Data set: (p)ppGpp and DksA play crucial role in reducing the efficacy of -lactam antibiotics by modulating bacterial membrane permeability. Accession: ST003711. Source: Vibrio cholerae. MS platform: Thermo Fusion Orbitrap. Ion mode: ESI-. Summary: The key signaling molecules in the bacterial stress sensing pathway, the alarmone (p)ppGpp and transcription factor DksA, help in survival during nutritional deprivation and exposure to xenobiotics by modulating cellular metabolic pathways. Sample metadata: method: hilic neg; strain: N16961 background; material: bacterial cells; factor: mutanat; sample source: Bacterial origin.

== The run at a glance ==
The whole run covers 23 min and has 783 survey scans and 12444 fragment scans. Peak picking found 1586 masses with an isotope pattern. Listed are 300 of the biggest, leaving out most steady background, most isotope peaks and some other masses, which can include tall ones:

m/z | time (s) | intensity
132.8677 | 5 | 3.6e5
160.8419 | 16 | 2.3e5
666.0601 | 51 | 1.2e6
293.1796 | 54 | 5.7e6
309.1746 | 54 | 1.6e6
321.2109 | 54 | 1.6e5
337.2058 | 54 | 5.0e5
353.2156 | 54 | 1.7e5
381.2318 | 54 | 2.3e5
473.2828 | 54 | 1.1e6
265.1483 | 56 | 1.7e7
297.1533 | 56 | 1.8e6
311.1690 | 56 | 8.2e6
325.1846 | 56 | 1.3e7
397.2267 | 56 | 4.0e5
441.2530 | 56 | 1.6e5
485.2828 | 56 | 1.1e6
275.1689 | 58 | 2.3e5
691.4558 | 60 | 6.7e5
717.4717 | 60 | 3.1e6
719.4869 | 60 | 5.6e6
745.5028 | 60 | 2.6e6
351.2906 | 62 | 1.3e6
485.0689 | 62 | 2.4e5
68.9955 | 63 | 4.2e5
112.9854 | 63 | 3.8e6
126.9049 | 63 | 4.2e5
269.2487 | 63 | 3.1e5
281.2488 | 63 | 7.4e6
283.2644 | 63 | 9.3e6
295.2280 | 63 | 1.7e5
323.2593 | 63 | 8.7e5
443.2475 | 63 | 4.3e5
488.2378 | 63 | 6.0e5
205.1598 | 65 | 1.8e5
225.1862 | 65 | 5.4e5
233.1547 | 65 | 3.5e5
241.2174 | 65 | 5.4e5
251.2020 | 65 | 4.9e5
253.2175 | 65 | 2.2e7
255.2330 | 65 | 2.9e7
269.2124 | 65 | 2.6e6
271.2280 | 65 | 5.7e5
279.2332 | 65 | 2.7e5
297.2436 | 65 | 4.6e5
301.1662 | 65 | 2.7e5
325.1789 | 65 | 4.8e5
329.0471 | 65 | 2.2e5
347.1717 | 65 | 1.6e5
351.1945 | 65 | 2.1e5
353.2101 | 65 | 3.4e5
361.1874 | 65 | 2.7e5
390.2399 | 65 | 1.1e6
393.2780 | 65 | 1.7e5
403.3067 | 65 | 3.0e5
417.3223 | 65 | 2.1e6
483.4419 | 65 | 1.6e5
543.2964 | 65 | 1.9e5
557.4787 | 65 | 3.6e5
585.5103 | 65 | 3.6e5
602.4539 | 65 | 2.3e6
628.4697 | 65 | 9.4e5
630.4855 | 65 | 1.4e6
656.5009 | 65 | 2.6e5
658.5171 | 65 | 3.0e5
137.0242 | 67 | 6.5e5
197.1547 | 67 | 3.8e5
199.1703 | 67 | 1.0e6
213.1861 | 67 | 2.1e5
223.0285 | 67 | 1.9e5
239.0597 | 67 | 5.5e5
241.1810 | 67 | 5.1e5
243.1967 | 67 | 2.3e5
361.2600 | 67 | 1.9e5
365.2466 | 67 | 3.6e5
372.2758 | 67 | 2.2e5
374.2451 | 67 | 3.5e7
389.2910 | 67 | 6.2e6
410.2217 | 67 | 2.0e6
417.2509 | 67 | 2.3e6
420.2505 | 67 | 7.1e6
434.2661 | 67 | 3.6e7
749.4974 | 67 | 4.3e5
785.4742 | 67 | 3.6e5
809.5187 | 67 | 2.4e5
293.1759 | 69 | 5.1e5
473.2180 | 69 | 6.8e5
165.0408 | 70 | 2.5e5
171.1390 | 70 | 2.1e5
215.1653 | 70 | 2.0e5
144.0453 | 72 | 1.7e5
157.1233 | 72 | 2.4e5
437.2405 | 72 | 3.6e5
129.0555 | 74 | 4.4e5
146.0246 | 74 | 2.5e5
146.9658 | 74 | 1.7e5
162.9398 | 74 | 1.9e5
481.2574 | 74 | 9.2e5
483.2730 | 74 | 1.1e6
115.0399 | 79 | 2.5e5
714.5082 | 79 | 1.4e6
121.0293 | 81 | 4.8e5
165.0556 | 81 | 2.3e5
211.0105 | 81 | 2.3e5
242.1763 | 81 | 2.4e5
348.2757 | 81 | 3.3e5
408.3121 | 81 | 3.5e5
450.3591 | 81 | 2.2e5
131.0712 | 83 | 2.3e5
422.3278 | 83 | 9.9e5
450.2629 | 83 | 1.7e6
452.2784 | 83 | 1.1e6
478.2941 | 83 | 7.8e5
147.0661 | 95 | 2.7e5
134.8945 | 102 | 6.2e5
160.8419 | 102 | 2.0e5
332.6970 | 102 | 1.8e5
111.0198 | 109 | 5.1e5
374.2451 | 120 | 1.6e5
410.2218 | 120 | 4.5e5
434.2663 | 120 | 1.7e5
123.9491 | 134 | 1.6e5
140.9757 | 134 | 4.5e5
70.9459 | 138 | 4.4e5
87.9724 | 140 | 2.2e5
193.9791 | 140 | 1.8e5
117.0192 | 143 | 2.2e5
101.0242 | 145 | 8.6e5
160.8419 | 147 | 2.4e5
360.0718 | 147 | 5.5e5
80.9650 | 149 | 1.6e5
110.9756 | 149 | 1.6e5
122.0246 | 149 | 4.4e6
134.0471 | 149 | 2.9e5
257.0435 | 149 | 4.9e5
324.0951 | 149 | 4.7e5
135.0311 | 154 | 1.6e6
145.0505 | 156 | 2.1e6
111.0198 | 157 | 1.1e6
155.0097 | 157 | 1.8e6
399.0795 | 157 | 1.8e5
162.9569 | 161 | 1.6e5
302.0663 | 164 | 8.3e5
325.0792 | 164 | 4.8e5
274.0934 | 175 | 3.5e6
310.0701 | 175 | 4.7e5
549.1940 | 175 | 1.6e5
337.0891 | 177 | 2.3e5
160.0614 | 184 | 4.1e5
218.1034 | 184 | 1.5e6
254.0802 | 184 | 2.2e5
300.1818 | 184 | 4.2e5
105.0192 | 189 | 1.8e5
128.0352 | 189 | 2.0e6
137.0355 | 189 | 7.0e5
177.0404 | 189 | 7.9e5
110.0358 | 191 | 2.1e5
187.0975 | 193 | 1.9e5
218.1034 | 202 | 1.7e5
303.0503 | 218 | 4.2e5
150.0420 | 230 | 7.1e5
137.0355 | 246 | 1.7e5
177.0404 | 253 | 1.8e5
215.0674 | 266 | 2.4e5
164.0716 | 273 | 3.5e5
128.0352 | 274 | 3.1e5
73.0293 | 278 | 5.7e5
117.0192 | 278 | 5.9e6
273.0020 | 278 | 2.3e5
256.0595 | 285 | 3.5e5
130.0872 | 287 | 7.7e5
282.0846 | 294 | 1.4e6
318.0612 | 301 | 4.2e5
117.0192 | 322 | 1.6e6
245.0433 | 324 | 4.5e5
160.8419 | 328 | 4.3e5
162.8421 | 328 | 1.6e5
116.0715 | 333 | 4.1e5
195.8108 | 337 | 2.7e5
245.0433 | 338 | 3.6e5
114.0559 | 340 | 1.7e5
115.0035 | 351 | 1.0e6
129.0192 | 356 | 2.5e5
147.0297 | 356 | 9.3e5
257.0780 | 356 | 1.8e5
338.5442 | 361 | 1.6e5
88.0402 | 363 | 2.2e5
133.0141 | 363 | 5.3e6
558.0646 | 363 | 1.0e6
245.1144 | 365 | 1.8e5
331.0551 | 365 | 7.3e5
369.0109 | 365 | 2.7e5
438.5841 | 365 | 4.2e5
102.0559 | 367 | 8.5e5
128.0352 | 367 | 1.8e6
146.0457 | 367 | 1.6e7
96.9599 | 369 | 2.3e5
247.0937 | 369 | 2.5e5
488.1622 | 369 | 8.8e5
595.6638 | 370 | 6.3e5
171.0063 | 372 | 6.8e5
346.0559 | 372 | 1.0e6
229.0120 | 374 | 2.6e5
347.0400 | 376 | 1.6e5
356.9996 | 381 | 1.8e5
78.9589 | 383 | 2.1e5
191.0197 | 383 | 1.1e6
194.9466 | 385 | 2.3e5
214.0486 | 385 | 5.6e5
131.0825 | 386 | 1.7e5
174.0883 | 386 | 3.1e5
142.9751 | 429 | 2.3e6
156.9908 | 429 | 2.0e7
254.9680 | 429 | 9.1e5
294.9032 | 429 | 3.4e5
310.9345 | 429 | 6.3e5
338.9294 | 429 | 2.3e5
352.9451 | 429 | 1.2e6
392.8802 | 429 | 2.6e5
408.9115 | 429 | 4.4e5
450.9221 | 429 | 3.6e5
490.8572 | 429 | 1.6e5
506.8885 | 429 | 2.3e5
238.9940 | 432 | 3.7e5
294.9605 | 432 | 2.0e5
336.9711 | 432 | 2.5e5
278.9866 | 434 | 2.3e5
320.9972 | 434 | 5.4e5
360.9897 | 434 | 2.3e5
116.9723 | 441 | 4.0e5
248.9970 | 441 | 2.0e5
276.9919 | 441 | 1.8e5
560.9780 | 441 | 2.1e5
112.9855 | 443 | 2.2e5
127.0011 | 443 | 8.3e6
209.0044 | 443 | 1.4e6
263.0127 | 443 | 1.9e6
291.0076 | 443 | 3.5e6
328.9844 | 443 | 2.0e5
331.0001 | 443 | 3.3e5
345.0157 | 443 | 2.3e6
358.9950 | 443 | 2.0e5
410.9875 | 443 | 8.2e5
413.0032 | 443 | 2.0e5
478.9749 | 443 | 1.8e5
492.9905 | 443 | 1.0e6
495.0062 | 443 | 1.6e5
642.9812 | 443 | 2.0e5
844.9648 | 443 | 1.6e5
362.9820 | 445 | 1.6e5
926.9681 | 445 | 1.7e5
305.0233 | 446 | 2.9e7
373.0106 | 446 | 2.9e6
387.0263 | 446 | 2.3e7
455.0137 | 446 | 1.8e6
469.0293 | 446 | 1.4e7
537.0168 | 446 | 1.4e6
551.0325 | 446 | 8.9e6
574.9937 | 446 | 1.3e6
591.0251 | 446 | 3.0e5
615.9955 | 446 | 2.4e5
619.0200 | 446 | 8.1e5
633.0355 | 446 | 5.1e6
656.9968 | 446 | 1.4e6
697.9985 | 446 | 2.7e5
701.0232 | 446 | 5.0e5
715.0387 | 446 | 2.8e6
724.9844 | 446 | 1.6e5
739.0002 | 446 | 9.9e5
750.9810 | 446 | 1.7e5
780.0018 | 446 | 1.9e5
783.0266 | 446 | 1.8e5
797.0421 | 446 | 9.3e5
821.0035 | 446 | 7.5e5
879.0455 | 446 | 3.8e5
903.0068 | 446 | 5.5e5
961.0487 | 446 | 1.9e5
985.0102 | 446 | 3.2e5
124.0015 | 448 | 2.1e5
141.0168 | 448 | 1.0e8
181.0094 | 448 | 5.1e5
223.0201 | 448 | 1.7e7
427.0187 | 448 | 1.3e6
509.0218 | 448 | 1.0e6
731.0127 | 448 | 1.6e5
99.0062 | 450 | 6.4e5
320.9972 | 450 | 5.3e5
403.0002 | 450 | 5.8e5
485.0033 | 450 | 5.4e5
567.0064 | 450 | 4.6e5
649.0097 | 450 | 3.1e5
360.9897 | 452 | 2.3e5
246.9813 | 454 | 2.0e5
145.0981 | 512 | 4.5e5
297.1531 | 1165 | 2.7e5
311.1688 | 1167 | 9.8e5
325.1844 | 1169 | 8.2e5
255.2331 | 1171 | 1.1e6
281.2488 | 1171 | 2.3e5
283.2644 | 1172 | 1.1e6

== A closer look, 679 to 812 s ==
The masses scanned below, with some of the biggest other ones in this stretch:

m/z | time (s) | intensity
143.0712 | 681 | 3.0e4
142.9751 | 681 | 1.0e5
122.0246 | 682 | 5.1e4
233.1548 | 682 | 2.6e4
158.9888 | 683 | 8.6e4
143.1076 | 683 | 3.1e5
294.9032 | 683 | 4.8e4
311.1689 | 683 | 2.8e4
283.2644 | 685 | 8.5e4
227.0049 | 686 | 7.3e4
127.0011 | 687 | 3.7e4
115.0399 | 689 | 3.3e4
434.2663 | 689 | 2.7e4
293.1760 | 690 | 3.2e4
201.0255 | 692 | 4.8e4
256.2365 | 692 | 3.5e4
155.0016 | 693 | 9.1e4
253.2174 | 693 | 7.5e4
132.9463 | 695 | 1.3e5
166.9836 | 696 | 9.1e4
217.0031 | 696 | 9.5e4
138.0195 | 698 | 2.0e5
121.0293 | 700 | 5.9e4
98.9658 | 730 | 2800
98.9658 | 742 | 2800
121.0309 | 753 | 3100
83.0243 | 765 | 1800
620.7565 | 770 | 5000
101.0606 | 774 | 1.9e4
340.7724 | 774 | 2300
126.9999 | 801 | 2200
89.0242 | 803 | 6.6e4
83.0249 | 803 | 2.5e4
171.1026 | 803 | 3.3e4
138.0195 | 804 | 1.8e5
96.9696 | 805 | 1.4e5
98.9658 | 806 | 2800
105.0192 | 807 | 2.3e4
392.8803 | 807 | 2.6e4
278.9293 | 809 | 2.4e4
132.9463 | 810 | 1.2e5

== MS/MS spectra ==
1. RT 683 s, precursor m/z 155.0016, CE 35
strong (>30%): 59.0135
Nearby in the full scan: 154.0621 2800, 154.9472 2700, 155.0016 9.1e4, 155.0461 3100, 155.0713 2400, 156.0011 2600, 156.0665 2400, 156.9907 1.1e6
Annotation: Ion formula probably C3H7O5S-. The call may need more than this one scan.
Annotated peaks: 59.0135 C2H3O2- loss of CH4O3S
Possible structures for C3H8O5S [M-H]- (probability): 0.45 LLQ, O=S(=O)(O)CC(O)CO; 0.03 2,2-dihydroxypropane-1-sulfonic acid, CC(O)(O)CS(=O)(=O)O; 0.52 none of these

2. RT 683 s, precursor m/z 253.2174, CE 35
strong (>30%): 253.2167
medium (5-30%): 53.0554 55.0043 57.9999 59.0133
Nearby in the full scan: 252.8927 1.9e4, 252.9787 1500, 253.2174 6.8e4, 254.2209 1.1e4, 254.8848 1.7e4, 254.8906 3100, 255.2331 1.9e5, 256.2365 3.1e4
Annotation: Ion formula probably C16H29O2-.

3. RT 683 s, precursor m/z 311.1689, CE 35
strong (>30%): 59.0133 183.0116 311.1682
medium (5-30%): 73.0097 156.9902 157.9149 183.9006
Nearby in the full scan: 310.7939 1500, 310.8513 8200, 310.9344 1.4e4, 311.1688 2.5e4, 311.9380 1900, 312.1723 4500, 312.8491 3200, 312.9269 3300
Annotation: C17H27O3S-; most likely C17H28O3S as [M-H]-. No structure assigned. Class: Benzene and substituted derivatives. This scan alone may not settle the call.
Annotated peaks: 311.1682 C17H27O3S- (precursor); 183.0116 C8H7O3S-; 59.0133 C2H3O2-
Possible structures for C17H28O3S [M-H]- (probability): 0.05 4-undecan-3-ylbenzenesulfonic acid, CCCCCCCCC(CC)c1ccc(S(=O)(=O)O)cc1; 0.05 C11-LAS, CCCCCCC(CCCC)c1ccc(S(=O)(=O)O)cc1; 0.03 4-undecan-4-ylbenzenesulfonic acid, CCCCCCCC(CCC)c1ccc(S(=O)(=O)O)cc1 (in silico); 0.03 4-undecylbenzenesulfonic acid, CCCCCCCCCCCc1ccc(S(=O)(=O)O)cc1; 0.84 none of these

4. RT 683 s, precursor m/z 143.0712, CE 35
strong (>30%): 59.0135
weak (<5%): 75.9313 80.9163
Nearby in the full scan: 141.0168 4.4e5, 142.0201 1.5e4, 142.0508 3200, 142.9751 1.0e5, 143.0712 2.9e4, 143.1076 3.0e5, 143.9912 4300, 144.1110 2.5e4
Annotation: C7H11O3-; most likely C7H12O3 as [M-H]-. No structure assigned. The spectrum may be mixed.
Annotated peaks: 59.0135 C2H3O2- loss of C5H8O

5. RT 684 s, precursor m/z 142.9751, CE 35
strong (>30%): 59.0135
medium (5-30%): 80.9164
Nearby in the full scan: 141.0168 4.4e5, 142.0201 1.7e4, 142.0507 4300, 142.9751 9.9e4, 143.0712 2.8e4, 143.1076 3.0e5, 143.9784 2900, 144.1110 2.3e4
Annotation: Ion formula probably C2H4ClO5-. Another ion of the same compound would help confirm this. The spectrum may be mixed.

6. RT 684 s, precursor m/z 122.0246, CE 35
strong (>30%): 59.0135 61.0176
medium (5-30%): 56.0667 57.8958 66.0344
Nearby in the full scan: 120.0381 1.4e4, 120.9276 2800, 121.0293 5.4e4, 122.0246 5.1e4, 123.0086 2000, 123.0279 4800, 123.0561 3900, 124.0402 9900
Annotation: Composition C6H4NO2-; not identified further. This scan alone may not settle the call.

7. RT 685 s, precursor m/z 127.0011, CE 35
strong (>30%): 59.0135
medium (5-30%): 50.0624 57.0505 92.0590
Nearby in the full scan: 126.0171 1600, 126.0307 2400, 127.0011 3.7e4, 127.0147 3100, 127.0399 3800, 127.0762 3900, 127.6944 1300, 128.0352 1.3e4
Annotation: Ion formula probably C3H4NaO4-. Another ion of the same compound would help confirm this.
Annotated peaks: 59.0135 C2H3O2- loss of CHNaO2

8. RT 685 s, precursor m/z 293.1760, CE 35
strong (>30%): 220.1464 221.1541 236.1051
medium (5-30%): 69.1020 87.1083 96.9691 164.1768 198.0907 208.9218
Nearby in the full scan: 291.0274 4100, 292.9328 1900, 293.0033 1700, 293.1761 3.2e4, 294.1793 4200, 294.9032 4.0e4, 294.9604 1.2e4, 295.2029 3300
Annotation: Composition C17H25O4-; not identified further. This scan alone may not settle the call.
Annotated peaks: 236.1051 C13H16O4-•; 221.1541 C14H21O2- loss of C3H4O2; 220.1464 C14H20O2-•

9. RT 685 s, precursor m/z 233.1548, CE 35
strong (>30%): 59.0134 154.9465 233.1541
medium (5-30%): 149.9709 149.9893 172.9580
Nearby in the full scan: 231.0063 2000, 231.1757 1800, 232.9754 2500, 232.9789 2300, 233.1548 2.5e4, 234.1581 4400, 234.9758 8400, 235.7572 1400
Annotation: Ion formula probably C15H21O2-.

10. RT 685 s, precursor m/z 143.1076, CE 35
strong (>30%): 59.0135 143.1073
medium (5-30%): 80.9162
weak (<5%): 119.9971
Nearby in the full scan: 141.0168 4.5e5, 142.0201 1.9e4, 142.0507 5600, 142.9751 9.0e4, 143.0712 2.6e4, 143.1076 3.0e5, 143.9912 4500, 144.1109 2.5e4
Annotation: C8H15O2-; most likely C8H16O2 as [M-H]-. No structure assigned.
Annotated peaks: 143.1073 C8H15O2- (precursor); 59.0135 C2H3O2- loss of C6H12
Possible structures for C8H16O2 [M-H]- (probability): 0.25 Hexyl acetate, CCCCCCOC(C)=O; 0.75 none of these

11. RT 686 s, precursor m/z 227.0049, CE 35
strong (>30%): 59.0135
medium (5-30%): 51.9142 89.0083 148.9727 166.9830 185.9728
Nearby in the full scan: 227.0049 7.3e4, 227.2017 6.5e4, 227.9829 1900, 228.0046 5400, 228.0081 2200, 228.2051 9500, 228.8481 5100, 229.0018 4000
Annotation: Losses from the precursor: C2H4O2 to 166.9830. Formula candidates: C8H8N2O2PS- 0.10. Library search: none.

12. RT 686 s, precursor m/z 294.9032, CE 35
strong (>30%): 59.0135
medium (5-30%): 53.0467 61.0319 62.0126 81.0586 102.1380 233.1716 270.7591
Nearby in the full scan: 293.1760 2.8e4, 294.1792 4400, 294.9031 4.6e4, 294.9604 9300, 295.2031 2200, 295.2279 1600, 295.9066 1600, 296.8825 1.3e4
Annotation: Likely salt cluster ion: C4H6O8ClK2-. This scan alone may not settle the call.

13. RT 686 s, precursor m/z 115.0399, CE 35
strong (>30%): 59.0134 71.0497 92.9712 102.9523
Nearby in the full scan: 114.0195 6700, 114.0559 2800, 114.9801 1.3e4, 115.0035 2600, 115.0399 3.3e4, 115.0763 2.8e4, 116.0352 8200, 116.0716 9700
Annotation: Ion formula probably C5H7O3-. The spectrum may be mixed.
Annotated peaks: 71.0497 C4H7O- loss of CO2; 59.0134 C2H3O2- loss of C3H4O

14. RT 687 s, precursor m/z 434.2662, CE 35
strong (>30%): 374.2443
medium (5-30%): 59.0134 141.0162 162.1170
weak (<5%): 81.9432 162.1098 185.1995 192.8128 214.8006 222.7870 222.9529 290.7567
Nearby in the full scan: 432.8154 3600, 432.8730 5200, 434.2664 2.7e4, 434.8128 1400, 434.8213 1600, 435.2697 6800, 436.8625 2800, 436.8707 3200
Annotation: C23H36N3O5-; most likely C21H33N3O3 as [M+CH3COO]-. No structure assigned. Class: Benzene and substituted derivatives. This scan alone may not settle the call.
Annotated peaks: 374.2443 C21H32N3O3- loss of C2H4O2; 59.0134 C2H3O2-
Possible structures for C21H33N3O3 [M+CH3COO]- (probability): 0.35 CC(C)(C)C(=O)Nc1cc(NC(=O)C(C)(C)C)cc(NC(=O)C(C)(C)C)c1; 0.03 N-[3,5-bis(3-methylbutanoylamino)phenyl]-3-methylbutanamide, CC(C)CC(=O)Nc1cc(NC(=O)CC(C)C)cc(NC(=O)CC(C)C)c1; 0.62 none of these

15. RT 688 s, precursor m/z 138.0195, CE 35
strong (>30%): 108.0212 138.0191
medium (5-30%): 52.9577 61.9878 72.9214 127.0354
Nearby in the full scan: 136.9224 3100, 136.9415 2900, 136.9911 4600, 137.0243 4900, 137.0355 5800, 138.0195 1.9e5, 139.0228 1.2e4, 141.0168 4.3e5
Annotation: Composition C6H4NO3-; not identified further.

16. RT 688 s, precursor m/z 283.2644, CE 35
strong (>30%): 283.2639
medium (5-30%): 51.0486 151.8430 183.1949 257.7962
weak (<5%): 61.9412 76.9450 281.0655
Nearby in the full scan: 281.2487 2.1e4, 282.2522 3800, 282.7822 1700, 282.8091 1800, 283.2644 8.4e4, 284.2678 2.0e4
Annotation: Ion formula probably C18H35O2-.

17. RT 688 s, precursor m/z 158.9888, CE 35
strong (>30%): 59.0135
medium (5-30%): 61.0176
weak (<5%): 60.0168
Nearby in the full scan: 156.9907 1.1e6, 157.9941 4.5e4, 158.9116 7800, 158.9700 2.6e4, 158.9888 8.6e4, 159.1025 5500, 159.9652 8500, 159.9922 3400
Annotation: Formula candidates: C3H8ClO3S- 0.09. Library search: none.

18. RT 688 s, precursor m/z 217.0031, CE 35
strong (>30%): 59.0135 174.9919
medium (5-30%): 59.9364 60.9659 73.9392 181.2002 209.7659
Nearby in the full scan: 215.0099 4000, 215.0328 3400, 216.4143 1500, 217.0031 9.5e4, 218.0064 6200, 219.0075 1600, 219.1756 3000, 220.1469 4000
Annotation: Losses from the precursor: C2H2O to 174.9919. Formula: undetermined. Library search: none.

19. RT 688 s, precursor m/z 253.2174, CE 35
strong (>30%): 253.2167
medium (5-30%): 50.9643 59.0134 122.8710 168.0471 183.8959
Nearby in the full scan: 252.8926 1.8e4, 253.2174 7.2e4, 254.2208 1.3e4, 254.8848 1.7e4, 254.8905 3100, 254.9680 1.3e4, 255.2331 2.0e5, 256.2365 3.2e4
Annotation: Ion formula probably C16H29O2-.

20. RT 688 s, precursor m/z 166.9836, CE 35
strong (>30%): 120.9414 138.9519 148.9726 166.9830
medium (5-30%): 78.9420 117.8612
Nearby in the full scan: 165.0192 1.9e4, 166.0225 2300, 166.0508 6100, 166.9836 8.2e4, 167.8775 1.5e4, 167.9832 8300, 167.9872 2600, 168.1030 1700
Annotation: Likely inorganic or metal-containing ion.

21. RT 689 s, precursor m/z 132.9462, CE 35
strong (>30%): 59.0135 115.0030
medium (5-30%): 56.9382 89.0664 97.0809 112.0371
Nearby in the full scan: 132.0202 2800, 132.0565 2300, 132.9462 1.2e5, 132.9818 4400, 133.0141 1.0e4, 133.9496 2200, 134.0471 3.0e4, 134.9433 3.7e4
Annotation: Formula: undetermined. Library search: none.

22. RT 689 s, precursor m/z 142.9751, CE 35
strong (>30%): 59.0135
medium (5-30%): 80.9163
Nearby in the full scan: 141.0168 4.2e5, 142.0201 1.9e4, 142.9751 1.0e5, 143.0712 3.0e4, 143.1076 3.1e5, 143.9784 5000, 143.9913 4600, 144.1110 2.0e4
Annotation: Ion formula probably C2H4ClO5-. Another ion of the same compound would help confirm this. The spectrum may be mixed.

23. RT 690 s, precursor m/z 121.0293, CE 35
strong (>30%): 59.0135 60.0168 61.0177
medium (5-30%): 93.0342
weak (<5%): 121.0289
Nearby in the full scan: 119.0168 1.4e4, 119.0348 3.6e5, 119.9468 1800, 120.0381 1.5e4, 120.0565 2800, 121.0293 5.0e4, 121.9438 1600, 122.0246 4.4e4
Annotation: C7H5O2-; most likely C7H6O2 as [M-H]-. No structure assigned.

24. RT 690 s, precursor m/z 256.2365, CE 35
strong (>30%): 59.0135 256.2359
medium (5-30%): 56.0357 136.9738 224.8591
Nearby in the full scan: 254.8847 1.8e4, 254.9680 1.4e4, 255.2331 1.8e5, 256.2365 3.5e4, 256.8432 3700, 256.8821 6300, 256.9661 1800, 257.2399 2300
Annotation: C16H31O2-; most likely C16H32O2 as [M-H]-. No structure assigned. What was isolated is the M+1 isotope of that ion.

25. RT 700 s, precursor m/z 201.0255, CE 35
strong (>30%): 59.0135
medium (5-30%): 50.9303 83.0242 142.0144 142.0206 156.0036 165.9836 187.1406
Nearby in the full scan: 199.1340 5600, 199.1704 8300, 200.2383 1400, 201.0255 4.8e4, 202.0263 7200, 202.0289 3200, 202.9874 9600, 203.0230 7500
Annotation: Losses from the precursor: CH3NO to 156.0036. Formula: undetermined. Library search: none.

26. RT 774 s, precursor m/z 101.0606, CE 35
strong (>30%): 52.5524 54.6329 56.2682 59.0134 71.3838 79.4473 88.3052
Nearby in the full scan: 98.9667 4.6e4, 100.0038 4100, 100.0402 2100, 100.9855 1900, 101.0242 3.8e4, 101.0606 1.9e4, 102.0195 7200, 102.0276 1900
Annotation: Composition C5H9O2-; not identified further. This scan alone may not settle the call. Some main peaks are unassigned, so the spectrum may be mixed. The spectrum may be mixed.

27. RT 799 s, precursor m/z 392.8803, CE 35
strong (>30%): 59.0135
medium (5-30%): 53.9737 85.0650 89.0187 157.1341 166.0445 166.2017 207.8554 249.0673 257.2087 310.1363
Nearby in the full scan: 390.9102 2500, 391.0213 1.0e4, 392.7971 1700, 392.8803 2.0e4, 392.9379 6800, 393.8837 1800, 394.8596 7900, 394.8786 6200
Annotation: Formula: undetermined. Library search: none.

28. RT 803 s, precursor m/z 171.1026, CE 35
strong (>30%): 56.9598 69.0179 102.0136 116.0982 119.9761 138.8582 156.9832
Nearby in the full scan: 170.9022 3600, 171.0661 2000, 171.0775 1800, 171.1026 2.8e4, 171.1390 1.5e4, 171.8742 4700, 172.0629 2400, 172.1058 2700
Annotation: Composition C9H15O3-; not identified further. This scan alone may not settle the call. Some main peaks are unassigned, so the spectrum may be mixed.

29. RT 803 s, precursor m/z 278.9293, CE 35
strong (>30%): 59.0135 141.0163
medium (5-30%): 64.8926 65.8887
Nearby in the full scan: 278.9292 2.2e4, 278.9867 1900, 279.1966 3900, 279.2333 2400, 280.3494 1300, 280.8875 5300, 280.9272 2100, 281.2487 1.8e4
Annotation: Likely salt cluster ion: C4H6O8ClNaK-. This scan alone may not settle the call.

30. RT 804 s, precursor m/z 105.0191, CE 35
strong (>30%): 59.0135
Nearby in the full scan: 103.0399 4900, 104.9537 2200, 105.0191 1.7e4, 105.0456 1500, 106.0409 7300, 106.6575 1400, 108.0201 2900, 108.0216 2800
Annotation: Composition C3H5O4-; not identified further. This scan alone may not settle the call.
Annotated peaks: 59.0135 C2H3O2- loss of CH2O2

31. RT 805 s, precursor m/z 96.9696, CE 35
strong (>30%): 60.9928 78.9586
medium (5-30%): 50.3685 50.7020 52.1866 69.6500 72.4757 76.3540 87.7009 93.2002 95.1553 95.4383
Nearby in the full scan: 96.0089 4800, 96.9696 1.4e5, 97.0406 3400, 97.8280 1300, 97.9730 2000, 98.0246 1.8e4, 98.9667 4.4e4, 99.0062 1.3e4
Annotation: CH2ClO3-; most likely CH3ClO3 as [M-H]-. No structure assigned. This scan alone may not settle the call.
Annotated peaks: 78.9586 CClO2- loss of H2O; 60.9928 CHO3- loss of HCl
Possible structures (probability): 0.28 chloromethanetriol, OC(O)(O)Cl as [M-H]-; 0.09 Carbonic acid, O=C(O)O as [M+Cl]-; 0.63 none of these

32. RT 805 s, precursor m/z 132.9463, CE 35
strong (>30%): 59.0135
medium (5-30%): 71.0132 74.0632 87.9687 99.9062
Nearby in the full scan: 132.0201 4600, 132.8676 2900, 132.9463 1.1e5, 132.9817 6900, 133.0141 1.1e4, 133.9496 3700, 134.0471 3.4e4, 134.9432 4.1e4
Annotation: Formula: undetermined. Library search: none.

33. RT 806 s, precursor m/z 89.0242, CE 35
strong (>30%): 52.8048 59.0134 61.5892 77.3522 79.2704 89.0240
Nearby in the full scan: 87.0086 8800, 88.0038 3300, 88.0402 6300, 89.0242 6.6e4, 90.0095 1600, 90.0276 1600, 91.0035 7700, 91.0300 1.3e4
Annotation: Composition C3H5O3-; not identified further. May be an in-source fragment.

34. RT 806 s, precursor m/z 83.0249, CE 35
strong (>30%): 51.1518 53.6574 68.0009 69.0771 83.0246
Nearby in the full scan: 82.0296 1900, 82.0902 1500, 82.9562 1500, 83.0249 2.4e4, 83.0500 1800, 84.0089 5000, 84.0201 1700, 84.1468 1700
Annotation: Ion formula probably C3H3N2O-. This scan alone may not settle the call. Some main peaks are unassigned, so the spectrum may be mixed.

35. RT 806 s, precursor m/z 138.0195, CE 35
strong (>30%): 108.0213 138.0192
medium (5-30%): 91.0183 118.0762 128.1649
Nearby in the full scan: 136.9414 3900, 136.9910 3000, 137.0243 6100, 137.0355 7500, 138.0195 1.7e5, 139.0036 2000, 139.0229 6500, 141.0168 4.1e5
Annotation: C6H4NO3-; most likely C6H5NO3 as [M-H]-. No structure assigned.

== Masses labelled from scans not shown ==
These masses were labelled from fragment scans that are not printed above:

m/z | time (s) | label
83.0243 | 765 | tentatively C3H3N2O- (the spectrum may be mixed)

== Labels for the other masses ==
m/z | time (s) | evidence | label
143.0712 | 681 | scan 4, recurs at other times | probably C7H12O3 [M-H]- (the spectrum may be mixed) (perhaps background, or a peak's tail)
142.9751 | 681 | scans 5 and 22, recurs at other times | tentatively C2H4ClO5- (the spectrum may be mixed) (perhaps background, or a peak's tail)
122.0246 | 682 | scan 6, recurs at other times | probably C6H4NO2- (perhaps background, or a peak's tail)
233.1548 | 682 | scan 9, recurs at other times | tentatively C15H21O2- (perhaps background, or a peak's tail)
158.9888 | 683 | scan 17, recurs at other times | not assigned (perhaps background, or a peak's tail)
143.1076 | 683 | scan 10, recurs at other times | probably C8H16O2 [M-H]- (perhaps background, or a peak's tail)
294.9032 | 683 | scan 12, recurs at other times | probably a salt cluster ion (perhaps background, or a peak's tail)
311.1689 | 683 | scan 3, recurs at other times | probably C17H28O3S [M-H]- (perhaps background, or a peak's tail)
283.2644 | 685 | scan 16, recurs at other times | tentatively C18H35O2- (perhaps background, or a peak's tail)
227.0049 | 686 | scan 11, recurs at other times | not assigned (perhaps background, or a peak's tail)
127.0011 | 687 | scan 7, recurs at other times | tentatively C3H4NaO4- (perhaps background, or a peak's tail)
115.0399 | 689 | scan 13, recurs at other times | tentatively C5H7O3- (the spectrum may be mixed) (perhaps background, or a peak's tail)
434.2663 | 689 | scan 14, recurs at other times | probably C21H33N3O3 [M+CH3COO]- (perhaps background, or a peak's tail)
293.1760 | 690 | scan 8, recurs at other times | probably C17H25O4- (perhaps background, or a peak's tail)
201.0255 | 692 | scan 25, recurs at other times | not assigned (perhaps background, or a peak's tail)
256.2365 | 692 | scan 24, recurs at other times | perhaps an isotope peak of C16H31O2- (perhaps background, or a peak's tail)
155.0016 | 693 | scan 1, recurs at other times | tentatively C3H7O5S- (perhaps background, or a peak's tail)
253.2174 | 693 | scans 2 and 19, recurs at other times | tentatively C16H29O2- (perhaps background, or a peak's tail)
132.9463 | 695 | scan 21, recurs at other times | not assigned (perhaps background, or a peak's tail)
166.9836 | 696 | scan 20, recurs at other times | probably an inorganic or metal-containing ion (perhaps background, or a peak's tail)
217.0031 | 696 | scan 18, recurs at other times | not assigned (perhaps background, or a peak's tail)
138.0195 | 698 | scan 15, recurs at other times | probably C6H4NO3- (perhaps background, or a peak's tail)
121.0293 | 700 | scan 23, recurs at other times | probably C7H6O2 [M-H]- (perhaps background, or a peak's tail)
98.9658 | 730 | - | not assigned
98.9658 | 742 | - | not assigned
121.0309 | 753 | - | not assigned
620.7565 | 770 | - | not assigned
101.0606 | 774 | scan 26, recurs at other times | probably C5H9O2- (the spectrum may be mixed) (perhaps background, or a peak's tail)
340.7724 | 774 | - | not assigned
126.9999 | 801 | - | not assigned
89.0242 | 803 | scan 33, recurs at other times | probably C3H5O3- (perhaps background, or a peak's tail)
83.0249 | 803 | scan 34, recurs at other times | tentatively C3H3N2O- (the spectrum may be mixed) (perhaps background, or a peak's tail)
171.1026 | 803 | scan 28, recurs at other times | probably C9H15O3- (the spectrum may be mixed) (perhaps background, or a peak's tail)
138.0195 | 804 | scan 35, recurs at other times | probably C6H5NO3 [M-H]- (perhaps background, or a peak's tail)
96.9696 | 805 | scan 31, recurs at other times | probably CH3ClO3 [M-H]- (perhaps background, or a peak's tail)
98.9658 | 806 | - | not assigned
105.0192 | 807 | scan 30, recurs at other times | probably C3H5O4- (perhaps background, or a peak's tail)
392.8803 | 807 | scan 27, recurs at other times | not assigned (perhaps background, or a peak's tail)
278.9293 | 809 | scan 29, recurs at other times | probably a salt cluster ion (perhaps background, or a peak's tail)
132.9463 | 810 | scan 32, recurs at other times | not assigned (perhaps background, or a peak's tail)